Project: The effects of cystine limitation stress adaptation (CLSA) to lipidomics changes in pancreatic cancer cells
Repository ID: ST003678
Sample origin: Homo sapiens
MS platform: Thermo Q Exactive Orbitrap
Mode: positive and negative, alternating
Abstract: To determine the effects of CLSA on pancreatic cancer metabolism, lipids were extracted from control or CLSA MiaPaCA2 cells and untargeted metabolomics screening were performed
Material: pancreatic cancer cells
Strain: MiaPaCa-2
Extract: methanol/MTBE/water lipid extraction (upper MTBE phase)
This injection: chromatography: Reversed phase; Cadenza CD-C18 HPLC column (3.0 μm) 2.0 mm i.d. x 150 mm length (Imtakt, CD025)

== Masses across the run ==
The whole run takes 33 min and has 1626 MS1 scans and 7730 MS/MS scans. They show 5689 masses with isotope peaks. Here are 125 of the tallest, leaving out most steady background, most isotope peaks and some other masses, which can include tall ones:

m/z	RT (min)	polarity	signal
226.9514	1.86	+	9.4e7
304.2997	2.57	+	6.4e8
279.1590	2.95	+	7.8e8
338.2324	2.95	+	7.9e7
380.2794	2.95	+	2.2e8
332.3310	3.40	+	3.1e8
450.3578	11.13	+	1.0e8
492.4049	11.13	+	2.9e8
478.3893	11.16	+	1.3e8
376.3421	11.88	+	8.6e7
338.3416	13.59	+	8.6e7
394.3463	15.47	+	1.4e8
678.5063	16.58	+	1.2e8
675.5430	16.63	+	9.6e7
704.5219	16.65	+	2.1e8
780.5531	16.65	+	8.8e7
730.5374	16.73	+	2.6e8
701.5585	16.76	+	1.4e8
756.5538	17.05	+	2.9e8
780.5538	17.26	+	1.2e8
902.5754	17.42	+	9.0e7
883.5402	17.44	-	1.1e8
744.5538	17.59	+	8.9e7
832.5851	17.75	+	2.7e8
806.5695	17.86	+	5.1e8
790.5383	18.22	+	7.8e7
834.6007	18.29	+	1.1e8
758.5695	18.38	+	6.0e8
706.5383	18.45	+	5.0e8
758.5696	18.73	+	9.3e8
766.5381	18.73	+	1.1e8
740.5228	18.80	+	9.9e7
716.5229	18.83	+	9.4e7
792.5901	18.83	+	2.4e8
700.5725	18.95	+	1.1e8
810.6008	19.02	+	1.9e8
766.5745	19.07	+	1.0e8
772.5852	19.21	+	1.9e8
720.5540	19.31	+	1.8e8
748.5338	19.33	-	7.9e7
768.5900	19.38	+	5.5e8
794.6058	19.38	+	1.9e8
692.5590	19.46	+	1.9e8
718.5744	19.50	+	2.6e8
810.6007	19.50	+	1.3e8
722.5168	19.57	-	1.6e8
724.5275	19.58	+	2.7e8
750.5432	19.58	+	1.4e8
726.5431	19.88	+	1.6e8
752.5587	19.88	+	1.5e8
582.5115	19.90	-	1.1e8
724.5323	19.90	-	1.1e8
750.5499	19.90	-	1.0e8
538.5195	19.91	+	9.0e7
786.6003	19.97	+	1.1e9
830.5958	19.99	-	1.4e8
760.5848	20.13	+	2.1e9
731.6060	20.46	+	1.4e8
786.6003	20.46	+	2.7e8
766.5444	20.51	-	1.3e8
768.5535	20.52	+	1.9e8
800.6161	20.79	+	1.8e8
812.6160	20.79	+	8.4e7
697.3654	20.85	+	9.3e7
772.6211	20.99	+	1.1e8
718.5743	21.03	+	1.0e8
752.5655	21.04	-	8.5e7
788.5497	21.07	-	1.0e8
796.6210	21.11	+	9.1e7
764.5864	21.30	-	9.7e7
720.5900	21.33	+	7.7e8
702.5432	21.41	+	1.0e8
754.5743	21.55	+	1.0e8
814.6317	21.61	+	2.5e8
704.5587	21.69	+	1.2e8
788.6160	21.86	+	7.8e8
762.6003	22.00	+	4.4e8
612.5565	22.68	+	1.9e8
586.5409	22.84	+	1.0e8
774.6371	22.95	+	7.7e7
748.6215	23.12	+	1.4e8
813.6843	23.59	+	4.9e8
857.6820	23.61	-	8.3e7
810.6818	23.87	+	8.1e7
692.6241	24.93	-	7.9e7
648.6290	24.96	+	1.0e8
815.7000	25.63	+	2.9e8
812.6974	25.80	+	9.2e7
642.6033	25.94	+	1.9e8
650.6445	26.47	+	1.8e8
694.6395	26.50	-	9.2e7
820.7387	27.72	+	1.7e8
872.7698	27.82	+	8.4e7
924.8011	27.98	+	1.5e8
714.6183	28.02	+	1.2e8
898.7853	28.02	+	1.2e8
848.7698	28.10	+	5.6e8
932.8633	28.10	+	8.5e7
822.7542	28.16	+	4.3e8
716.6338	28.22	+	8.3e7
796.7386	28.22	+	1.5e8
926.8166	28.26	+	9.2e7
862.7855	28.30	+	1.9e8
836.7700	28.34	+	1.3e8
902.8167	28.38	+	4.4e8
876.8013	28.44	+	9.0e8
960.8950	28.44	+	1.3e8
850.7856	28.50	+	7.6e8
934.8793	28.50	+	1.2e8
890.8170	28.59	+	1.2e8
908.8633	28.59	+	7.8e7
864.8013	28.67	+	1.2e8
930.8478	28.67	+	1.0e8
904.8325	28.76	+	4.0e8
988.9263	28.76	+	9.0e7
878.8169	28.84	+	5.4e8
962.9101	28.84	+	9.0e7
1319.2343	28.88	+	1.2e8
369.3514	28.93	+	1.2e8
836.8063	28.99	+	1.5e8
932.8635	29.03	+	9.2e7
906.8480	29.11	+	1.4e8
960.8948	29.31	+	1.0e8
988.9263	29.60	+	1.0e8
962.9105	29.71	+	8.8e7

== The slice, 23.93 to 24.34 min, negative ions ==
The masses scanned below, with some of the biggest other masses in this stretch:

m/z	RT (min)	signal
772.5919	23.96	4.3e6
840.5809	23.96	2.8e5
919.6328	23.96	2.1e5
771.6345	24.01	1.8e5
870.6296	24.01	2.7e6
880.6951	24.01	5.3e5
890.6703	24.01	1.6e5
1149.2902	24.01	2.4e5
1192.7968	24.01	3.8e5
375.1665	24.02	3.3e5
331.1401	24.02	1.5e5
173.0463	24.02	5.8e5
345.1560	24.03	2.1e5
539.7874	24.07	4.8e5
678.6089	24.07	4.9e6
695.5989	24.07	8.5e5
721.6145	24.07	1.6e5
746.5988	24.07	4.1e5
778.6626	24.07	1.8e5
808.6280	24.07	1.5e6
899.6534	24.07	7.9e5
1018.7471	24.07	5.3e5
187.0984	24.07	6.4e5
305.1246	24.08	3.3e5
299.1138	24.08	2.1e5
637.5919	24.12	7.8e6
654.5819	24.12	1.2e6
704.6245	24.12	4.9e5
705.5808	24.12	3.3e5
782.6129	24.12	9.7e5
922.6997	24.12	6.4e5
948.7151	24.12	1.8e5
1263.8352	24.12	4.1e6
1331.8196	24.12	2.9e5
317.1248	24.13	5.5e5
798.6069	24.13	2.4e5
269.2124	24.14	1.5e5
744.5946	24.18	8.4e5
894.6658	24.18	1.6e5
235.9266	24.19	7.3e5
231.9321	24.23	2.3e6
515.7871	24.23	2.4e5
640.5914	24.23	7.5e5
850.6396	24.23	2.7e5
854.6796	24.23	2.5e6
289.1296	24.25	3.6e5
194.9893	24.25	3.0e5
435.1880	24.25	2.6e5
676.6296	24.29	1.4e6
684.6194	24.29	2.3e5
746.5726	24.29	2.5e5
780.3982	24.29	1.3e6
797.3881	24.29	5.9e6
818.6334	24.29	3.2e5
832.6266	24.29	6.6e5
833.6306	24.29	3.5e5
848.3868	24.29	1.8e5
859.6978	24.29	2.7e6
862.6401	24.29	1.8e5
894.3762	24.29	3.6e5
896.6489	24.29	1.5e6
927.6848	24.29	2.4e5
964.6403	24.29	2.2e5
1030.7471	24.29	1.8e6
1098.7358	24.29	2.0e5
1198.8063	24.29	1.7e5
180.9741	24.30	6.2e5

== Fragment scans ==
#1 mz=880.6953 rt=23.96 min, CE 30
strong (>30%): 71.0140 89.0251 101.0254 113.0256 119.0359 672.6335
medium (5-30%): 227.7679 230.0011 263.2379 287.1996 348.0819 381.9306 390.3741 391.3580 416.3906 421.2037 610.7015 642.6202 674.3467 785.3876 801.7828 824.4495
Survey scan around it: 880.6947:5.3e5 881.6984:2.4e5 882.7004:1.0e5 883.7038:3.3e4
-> By mass alone: 89.0251 C3H5O3-, 71.0140 C3H3O2-. Often a marker: 89.0251 (lactate); isomers are possible.

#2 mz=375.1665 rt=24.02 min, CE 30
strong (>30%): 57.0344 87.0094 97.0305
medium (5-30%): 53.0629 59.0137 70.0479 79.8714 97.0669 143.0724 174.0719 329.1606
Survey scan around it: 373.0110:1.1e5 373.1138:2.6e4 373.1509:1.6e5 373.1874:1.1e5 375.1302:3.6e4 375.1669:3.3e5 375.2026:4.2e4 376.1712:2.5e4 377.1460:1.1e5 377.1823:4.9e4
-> Tentative composition C17H27O9-.
Fragment ions:
- 57.0344 C3H5O-
- 59.0137 C2H3O2-
- 87.0094 C3H3O3-
- 97.0305 C5H5O2-
- 97.0669 C6H9O-
- 143.0724 C7H11O3-
- 329.1606 C16H25O7-

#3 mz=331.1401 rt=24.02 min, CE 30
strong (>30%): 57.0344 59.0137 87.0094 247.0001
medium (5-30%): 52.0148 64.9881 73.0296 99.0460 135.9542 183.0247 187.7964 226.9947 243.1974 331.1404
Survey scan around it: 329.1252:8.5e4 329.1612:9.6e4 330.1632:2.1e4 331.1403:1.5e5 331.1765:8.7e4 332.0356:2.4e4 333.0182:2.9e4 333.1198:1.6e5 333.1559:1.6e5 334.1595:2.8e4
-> Tentative composition C15H23O8-. A better scan would help confirm this.
Fragment ions:
- 57.0344 C3H5O-
- 59.0137 C2H3O2-
- 73.0296 C3H5O2-
- 87.0094 C3H3O3-
- 99.0460 C5H7O2-
- 331.1404 precursor

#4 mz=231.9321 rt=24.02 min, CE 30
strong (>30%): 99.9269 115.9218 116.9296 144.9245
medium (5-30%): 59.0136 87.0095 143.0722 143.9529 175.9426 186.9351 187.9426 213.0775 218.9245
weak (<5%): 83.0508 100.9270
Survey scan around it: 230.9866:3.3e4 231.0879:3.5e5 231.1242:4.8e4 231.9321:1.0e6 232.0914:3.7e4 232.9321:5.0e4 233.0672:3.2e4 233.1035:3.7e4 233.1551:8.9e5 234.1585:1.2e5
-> Reads as inorganic or metal-containing ion.

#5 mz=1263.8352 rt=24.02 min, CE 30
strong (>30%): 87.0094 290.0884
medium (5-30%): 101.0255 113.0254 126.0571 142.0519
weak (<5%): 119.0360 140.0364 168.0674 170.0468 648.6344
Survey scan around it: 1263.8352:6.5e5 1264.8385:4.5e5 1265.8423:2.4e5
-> C65H119N2O21-; most likely C65H120N2O21 as [M-H]-. No structure assigned.
Fragment ions:
- 87.0094 C3H3O3-
- 101.0255 C4H5O3-
- 113.0254 C5H5O3-
- 119.0360 C4H7O4-
- 126.0571 C6H8NO2-
- 140.0364 C6H6NO3-
- 142.0519 C6H8NO3-
- 168.0674 C8H10NO3-
- 170.0468 C7H8NO4-
- 290.0884 C11H16NO8-
Possible structures for C65H120N2O21 [M-H]- (probability):
- GM3 d18:1/24:0, CCCCCCCCCCCCCC=CC(O)C(COC1OC(CO)C(OC2OC(CO)C(O)C(OC3(C(=O)O)CC(O)C(NC(C)=O)C(C(O)C(O)CO)O3)C2O)C(O)C1O)NC(=O)CCCCCCCCCCCCCCCCCCCCCCC (28%)
- GM3 d20:1/22:0, CCCCCCCCCCCCCCCC=CC(O)C(COC1OC(CO)C(OC2OC(CO)C(O)C(OC3(C(=O)O)CC(O)C(NC(C)=O)C(C(O)C(O)CO)O3)C2O)C(O)C1O)NC(=O)CCCCCCCCCCCCCCCCCCCCC (10%)
- something else (62%)

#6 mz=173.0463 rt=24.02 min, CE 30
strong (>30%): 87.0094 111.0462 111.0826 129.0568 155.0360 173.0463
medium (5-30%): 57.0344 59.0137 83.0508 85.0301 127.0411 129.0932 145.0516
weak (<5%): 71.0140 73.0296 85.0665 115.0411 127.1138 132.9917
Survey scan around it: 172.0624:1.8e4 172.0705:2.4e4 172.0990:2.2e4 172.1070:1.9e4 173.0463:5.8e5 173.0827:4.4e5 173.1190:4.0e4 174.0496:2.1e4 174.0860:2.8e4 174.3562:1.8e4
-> Composition C7H9O5-; not identified further.

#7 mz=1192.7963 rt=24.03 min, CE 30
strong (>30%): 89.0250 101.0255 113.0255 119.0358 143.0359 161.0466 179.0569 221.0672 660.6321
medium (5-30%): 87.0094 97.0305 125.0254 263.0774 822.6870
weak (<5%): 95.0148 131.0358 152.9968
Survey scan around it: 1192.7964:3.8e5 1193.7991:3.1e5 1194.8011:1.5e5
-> [M+CH3COO]- of C60H111NO18; a weak lead is iGb3Cer d18:1/24:1, CCCCCCCCC=CCCCCCCCCCCCCCC(=O)NC(COC1OC(CO)C(OC2OC(CO)C(O)C(OC3OC(CO)C(O)C(O)C3O)C2O)C(O)C1O)C(O)C=CCCCCCCCCCCCCC or something close to it. Likely class: Sphingolipids.
Fragment ions:
- 87.0094 C3H3O3-
- 89.0250 C3H5O3-
- 95.0148 C5H3O2-
- 97.0305 C5H5O2-
- 101.0255 C4H5O3-
- 113.0255 C5H5O3-
- 119.0358 C4H7O4-
- 125.0254 C6H5O3-
- 131.0358 C5H7O4-
- 143.0359 C6H7O4-
- 161.0466 C6H9O5-
- 179.0569 C6H11O6-
- 221.0672 C8H13O7-
- 263.0774 C10H15O8-
- 822.6870 C49H92NO8-

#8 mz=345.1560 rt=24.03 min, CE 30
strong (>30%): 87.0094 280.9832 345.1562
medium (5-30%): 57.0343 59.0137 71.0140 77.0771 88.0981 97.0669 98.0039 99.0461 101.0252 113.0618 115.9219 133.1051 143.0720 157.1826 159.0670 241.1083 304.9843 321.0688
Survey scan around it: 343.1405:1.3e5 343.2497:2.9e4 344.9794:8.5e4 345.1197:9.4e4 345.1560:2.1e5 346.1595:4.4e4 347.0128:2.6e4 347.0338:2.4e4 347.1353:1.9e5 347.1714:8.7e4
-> Tentative composition C16H25O8-. The call may need more than this one scan.
Fragment ions:
- 57.0343 C3H5O-
- 59.0137 C2H3O2-
- 71.0140 C3H3O2-
- 87.0094 C3H3O3-
- 97.0669 C6H9O-
- 99.0461 C5H7O2-
- 101.0252 C4H5O3-
- 113.0618 C6H9O2-
- 143.0720 C7H11O3-
- 159.0670 C7H11O4-
- 241.1083 C12H17O5-
- 345.1562 precursor

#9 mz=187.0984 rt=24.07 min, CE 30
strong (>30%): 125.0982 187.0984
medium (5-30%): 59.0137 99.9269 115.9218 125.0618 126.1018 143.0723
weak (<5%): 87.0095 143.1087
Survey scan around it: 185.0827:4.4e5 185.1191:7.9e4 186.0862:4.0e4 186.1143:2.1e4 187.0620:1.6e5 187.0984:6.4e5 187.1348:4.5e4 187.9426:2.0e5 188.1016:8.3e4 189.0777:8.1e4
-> Tentative composition C9H15O4-. The call may need more than this one scan.
Fragment ions:
- 59.0137 C2H3O2-
- 87.0095 C3H3O3-
- 125.0618 C7H9O2-
- 125.0982 C8H13O-
- 143.0723 C7H11O3-
- 143.1087 C8H15O2-
- 187.0984 precursor

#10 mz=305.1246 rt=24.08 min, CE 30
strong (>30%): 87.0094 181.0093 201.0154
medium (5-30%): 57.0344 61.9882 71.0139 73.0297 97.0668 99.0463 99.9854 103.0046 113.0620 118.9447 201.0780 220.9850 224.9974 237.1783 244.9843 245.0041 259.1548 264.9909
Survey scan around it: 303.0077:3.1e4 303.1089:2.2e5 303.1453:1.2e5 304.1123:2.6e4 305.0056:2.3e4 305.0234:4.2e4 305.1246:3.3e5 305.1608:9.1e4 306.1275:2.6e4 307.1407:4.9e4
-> By mass alone: 87.0094 C3H3O3-, 73.0297 C3H5O2-, 71.0139 C3H3O2-, 57.0344 C3H5O-.

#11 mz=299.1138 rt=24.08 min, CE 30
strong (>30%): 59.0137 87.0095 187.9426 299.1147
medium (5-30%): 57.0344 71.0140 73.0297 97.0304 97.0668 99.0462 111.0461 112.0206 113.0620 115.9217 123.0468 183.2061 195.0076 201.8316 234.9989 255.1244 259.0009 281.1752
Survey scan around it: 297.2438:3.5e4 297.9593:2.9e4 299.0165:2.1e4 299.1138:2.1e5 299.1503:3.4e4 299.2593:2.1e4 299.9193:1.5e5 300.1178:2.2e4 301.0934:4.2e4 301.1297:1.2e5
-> Composition C14H19O7-; not identified further.

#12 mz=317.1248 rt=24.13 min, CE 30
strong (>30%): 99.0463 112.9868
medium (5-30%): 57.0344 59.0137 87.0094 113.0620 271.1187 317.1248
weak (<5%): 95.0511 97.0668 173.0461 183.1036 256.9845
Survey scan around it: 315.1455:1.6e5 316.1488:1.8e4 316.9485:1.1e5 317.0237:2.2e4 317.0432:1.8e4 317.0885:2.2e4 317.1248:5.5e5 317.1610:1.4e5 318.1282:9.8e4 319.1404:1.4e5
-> Tentative composition C14H21O8-. This ion alone may not settle the call.

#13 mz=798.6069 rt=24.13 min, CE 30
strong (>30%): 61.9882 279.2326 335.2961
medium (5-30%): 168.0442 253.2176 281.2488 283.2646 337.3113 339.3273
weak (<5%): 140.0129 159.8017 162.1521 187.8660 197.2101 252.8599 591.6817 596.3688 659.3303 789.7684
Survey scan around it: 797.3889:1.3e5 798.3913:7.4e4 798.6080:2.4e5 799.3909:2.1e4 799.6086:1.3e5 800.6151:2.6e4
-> Tentative composition C45H85NO8P-. Likely class: Glycerophospholipids.
Fragment ions:
- 168.0442 C4H11NO4P-
- 253.2176 C16H29O2-
- 279.2326 C18H31O2-
- 281.2488 C18H33O2-
- 283.2646 C18H35O2-
- 335.2961 C22H39O2-
- 337.3113 C22H41O2-
- 339.3273 C22H43O2-

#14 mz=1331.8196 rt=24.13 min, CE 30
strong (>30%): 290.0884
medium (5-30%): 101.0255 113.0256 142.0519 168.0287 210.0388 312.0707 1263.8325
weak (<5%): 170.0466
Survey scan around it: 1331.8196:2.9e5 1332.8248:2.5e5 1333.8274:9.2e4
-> Elutes with scan 5, and together they fit one molecule, C65H120N2O21, as [M-H]- there and [M-H+HCOONa]- here. From this scan alone: [M+HCOO]- of C67H118N2O21; a weak lead is GM3 d20:0/24:4, CCCCCC=CCC=CCC=CCC=CCCCCCCCC(=O)NC(COC1OC(CO)C(OC2OC(CO)C(O)C(OC3(C(=O)O)CC(O)C(NC(C)=O)C(C(O)C(O)CO)O3)C2O)C(O)C1O)C(O)CCCCCCCCCCCCCCCCC or something close to it.
Fragment ions:
- 142.0519 C6H8NO3-
- 170.0466 C7H8NO4-
- 290.0884 C11H16NO8-

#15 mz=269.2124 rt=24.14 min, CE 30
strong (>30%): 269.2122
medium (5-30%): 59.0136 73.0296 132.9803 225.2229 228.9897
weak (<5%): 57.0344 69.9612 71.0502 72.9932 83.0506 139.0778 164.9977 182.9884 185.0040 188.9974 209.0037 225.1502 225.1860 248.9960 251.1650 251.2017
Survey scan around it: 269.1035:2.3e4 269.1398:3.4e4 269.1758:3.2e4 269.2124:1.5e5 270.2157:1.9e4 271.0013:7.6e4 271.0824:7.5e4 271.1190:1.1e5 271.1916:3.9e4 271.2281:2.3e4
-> Composition C16H29O3-; not identified further.
Fragment ions:
- 57.0344 C3H5O-
- 59.0136 C2H3O2-
- 71.0502 C4H7O-
- 72.9932 C2HO3-
- 73.0296 C3H5O2-
- 83.0506 C5H7O-
- 225.1502 C13H21O3-
- 225.1860 C14H25O2-
- 225.2229 C15H29O-
- 251.2017 C16H27O2-
- 269.2122 precursor

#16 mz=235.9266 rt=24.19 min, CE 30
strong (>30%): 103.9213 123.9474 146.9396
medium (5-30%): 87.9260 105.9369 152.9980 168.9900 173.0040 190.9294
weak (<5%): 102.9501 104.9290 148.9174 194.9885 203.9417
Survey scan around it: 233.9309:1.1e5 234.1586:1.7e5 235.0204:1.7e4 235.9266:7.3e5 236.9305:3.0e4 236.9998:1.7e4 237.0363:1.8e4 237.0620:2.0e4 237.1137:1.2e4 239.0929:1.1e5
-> Reads as inorganic or metal-containing ion.

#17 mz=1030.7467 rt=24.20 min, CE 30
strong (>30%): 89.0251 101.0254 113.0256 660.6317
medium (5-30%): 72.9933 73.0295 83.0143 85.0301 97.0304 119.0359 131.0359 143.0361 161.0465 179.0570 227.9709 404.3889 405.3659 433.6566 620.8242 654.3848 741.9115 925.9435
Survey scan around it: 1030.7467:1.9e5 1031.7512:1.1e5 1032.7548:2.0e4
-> By mass alone: 89.0251 C3H5O3-, 85.0301 C4H5O2-, 83.0143 C4H3O2-, 73.0295 C3H5O2-, 72.9933 C2HO3-. Often a marker: 89.0251 (lactate); isomers are possible.

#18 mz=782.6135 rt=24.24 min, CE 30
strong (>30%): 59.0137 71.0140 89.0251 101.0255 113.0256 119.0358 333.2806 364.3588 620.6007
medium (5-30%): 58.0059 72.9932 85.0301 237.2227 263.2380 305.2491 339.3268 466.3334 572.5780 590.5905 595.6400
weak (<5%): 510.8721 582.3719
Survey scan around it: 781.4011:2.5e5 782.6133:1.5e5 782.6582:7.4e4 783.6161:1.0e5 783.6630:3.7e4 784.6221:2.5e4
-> By mass alone: 89.0251 C3H5O3-, 85.0301 C4H5O2-, 72.9932 C2HO3-, 71.0140 C3H3O2-, 59.0137 C2H3O2-. Often a marker: 89.0251 (lactate); isomers are possible.

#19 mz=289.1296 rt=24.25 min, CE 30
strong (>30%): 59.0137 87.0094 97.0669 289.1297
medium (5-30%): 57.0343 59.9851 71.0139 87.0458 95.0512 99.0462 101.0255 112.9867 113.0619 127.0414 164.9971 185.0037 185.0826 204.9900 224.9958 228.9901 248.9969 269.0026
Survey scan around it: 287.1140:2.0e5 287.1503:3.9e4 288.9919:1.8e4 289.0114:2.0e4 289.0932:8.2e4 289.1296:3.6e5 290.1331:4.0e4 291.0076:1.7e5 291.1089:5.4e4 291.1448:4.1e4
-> Tentative composition C13H21O7-.
Fragment ions:
- 57.0343 C3H5O-
- 59.0137 C2H3O2-
- 71.0139 C3H3O2-
- 87.0094 C3H3O3-
- 87.0458 C4H7O2-
- 95.0512 C6H7O-
- 97.0669 C6H9O-
- 99.0462 C5H7O2-
- 101.0255 C4H5O3-
- 185.0826 C9H13O4-
- 289.1297 precursor

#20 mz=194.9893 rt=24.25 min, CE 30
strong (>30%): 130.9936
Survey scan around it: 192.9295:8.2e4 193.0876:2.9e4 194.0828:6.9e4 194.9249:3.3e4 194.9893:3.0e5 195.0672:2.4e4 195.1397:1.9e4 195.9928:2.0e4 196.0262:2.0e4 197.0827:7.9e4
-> Candidate ion formulas, none certain: C5H8O4PS-, score 0.12.

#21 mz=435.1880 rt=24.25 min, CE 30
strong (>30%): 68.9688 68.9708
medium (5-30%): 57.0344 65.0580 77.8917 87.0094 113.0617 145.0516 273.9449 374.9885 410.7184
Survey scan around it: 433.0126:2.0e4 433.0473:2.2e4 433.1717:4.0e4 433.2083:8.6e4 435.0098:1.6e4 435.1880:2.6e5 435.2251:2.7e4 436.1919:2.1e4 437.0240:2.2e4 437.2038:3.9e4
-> By mass alone: 87.0094 C3H3O3-, 57.0344 C3H5O-.

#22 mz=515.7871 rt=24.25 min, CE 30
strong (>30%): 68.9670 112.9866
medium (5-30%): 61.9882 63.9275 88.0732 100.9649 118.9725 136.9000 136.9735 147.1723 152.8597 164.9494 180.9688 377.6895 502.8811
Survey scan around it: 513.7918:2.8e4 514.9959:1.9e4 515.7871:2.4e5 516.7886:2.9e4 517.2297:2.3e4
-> Reads as inorganic or metal-containing ion.

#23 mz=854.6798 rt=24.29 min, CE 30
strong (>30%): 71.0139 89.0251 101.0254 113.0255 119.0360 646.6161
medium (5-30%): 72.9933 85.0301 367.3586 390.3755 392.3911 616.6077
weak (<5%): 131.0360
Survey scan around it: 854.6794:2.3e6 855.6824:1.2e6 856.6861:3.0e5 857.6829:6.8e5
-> By mass alone: 89.0251 C3H5O3-, 85.0301 C4H5O2-, 72.9933 C2HO3-, 71.0139 C3H3O2-. Often a marker: 89.0251 (lactate); isomers are possible.

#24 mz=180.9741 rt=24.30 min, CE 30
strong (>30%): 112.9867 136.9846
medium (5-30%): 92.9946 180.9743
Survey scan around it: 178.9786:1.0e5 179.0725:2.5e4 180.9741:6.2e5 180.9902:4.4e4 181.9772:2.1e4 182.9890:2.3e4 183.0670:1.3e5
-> Reads as inorganic or metal-containing ion.

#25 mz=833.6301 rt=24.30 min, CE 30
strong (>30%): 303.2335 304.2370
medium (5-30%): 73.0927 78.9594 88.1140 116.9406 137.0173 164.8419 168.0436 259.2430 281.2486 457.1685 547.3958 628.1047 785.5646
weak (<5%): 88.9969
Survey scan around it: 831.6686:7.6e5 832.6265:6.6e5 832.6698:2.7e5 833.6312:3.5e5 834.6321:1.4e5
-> A weak lead: PE O-44:6, C49H88NO7P, [M-H]-. What was isolated is the M+1 isotope of that ion.

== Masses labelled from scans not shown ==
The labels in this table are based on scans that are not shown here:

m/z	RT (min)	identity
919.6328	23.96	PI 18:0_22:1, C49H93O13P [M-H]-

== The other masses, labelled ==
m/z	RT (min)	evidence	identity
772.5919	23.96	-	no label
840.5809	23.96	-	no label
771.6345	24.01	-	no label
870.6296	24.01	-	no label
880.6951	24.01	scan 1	no label
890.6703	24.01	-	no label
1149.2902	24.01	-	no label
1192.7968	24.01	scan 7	tentatively iGb3Cer d18:1/24:1 or an isomer, C60H111NO18 [M+CH3COO]-
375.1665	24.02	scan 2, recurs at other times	tentatively C17H27O9- (perhaps background, or a peak's tail)
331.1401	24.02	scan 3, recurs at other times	tentatively C15H23O8- (perhaps background, or a peak's tail)
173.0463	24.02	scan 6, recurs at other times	probably C7H9O5- (perhaps background, or a peak's tail)
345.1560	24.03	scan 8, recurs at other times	tentatively C16H25O8- (perhaps background, or a peak's tail)
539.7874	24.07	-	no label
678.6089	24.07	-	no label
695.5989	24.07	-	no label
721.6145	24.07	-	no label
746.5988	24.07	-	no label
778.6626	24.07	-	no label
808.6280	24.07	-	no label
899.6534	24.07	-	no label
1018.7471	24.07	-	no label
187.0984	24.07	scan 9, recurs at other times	tentatively C9H15O4- (perhaps background, or a peak's tail)
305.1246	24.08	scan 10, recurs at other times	no label (perhaps background, or a peak's tail)
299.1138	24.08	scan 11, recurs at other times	probably C14H19O7- (perhaps background, or a peak's tail)
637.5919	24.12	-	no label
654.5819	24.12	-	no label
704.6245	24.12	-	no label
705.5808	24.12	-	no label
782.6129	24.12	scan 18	no label
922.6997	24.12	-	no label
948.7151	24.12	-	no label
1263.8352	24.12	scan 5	probably C65H120N2O21 [M-H]-
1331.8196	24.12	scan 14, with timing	tentatively GM3 d20:0/24:4 or an isomer, C67H118N2O21 [M+HCOO]-, though it may just be [M-H+HCOONa]- of the molecule that gives 1263.8352 (C65H120N2O21)
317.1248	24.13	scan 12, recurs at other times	tentatively C14H21O8- (perhaps background, or a peak's tail)
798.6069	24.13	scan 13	tentatively C45H85NO8P-
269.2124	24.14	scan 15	C16H29O3-
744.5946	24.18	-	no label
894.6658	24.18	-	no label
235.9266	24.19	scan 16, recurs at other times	probably an inorganic or metal-containing ion (perhaps background, or a peak's tail)
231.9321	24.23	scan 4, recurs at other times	probably an inorganic or metal-containing ion (perhaps background, or a peak's tail)
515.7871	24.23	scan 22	probably an inorganic or metal-containing ion
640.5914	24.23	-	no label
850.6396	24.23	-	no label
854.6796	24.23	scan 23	no label
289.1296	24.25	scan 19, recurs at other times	tentatively C13H21O7- (perhaps background, or a peak's tail)
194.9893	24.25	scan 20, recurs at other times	no label (perhaps background, or a peak's tail)
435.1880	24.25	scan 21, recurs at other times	no label (perhaps background, or a peak's tail)
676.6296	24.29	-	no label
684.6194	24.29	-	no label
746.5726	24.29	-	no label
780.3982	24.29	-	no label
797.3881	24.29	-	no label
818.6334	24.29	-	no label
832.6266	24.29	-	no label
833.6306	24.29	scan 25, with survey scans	probably an isotope peak of 832.6266
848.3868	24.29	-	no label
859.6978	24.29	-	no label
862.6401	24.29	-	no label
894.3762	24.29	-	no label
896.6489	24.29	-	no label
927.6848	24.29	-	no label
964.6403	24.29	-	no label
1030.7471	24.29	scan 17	no label
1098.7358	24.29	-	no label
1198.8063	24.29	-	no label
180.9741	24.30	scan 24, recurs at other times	probably an inorganic or metal-containing ion (perhaps background, or a peak's tail)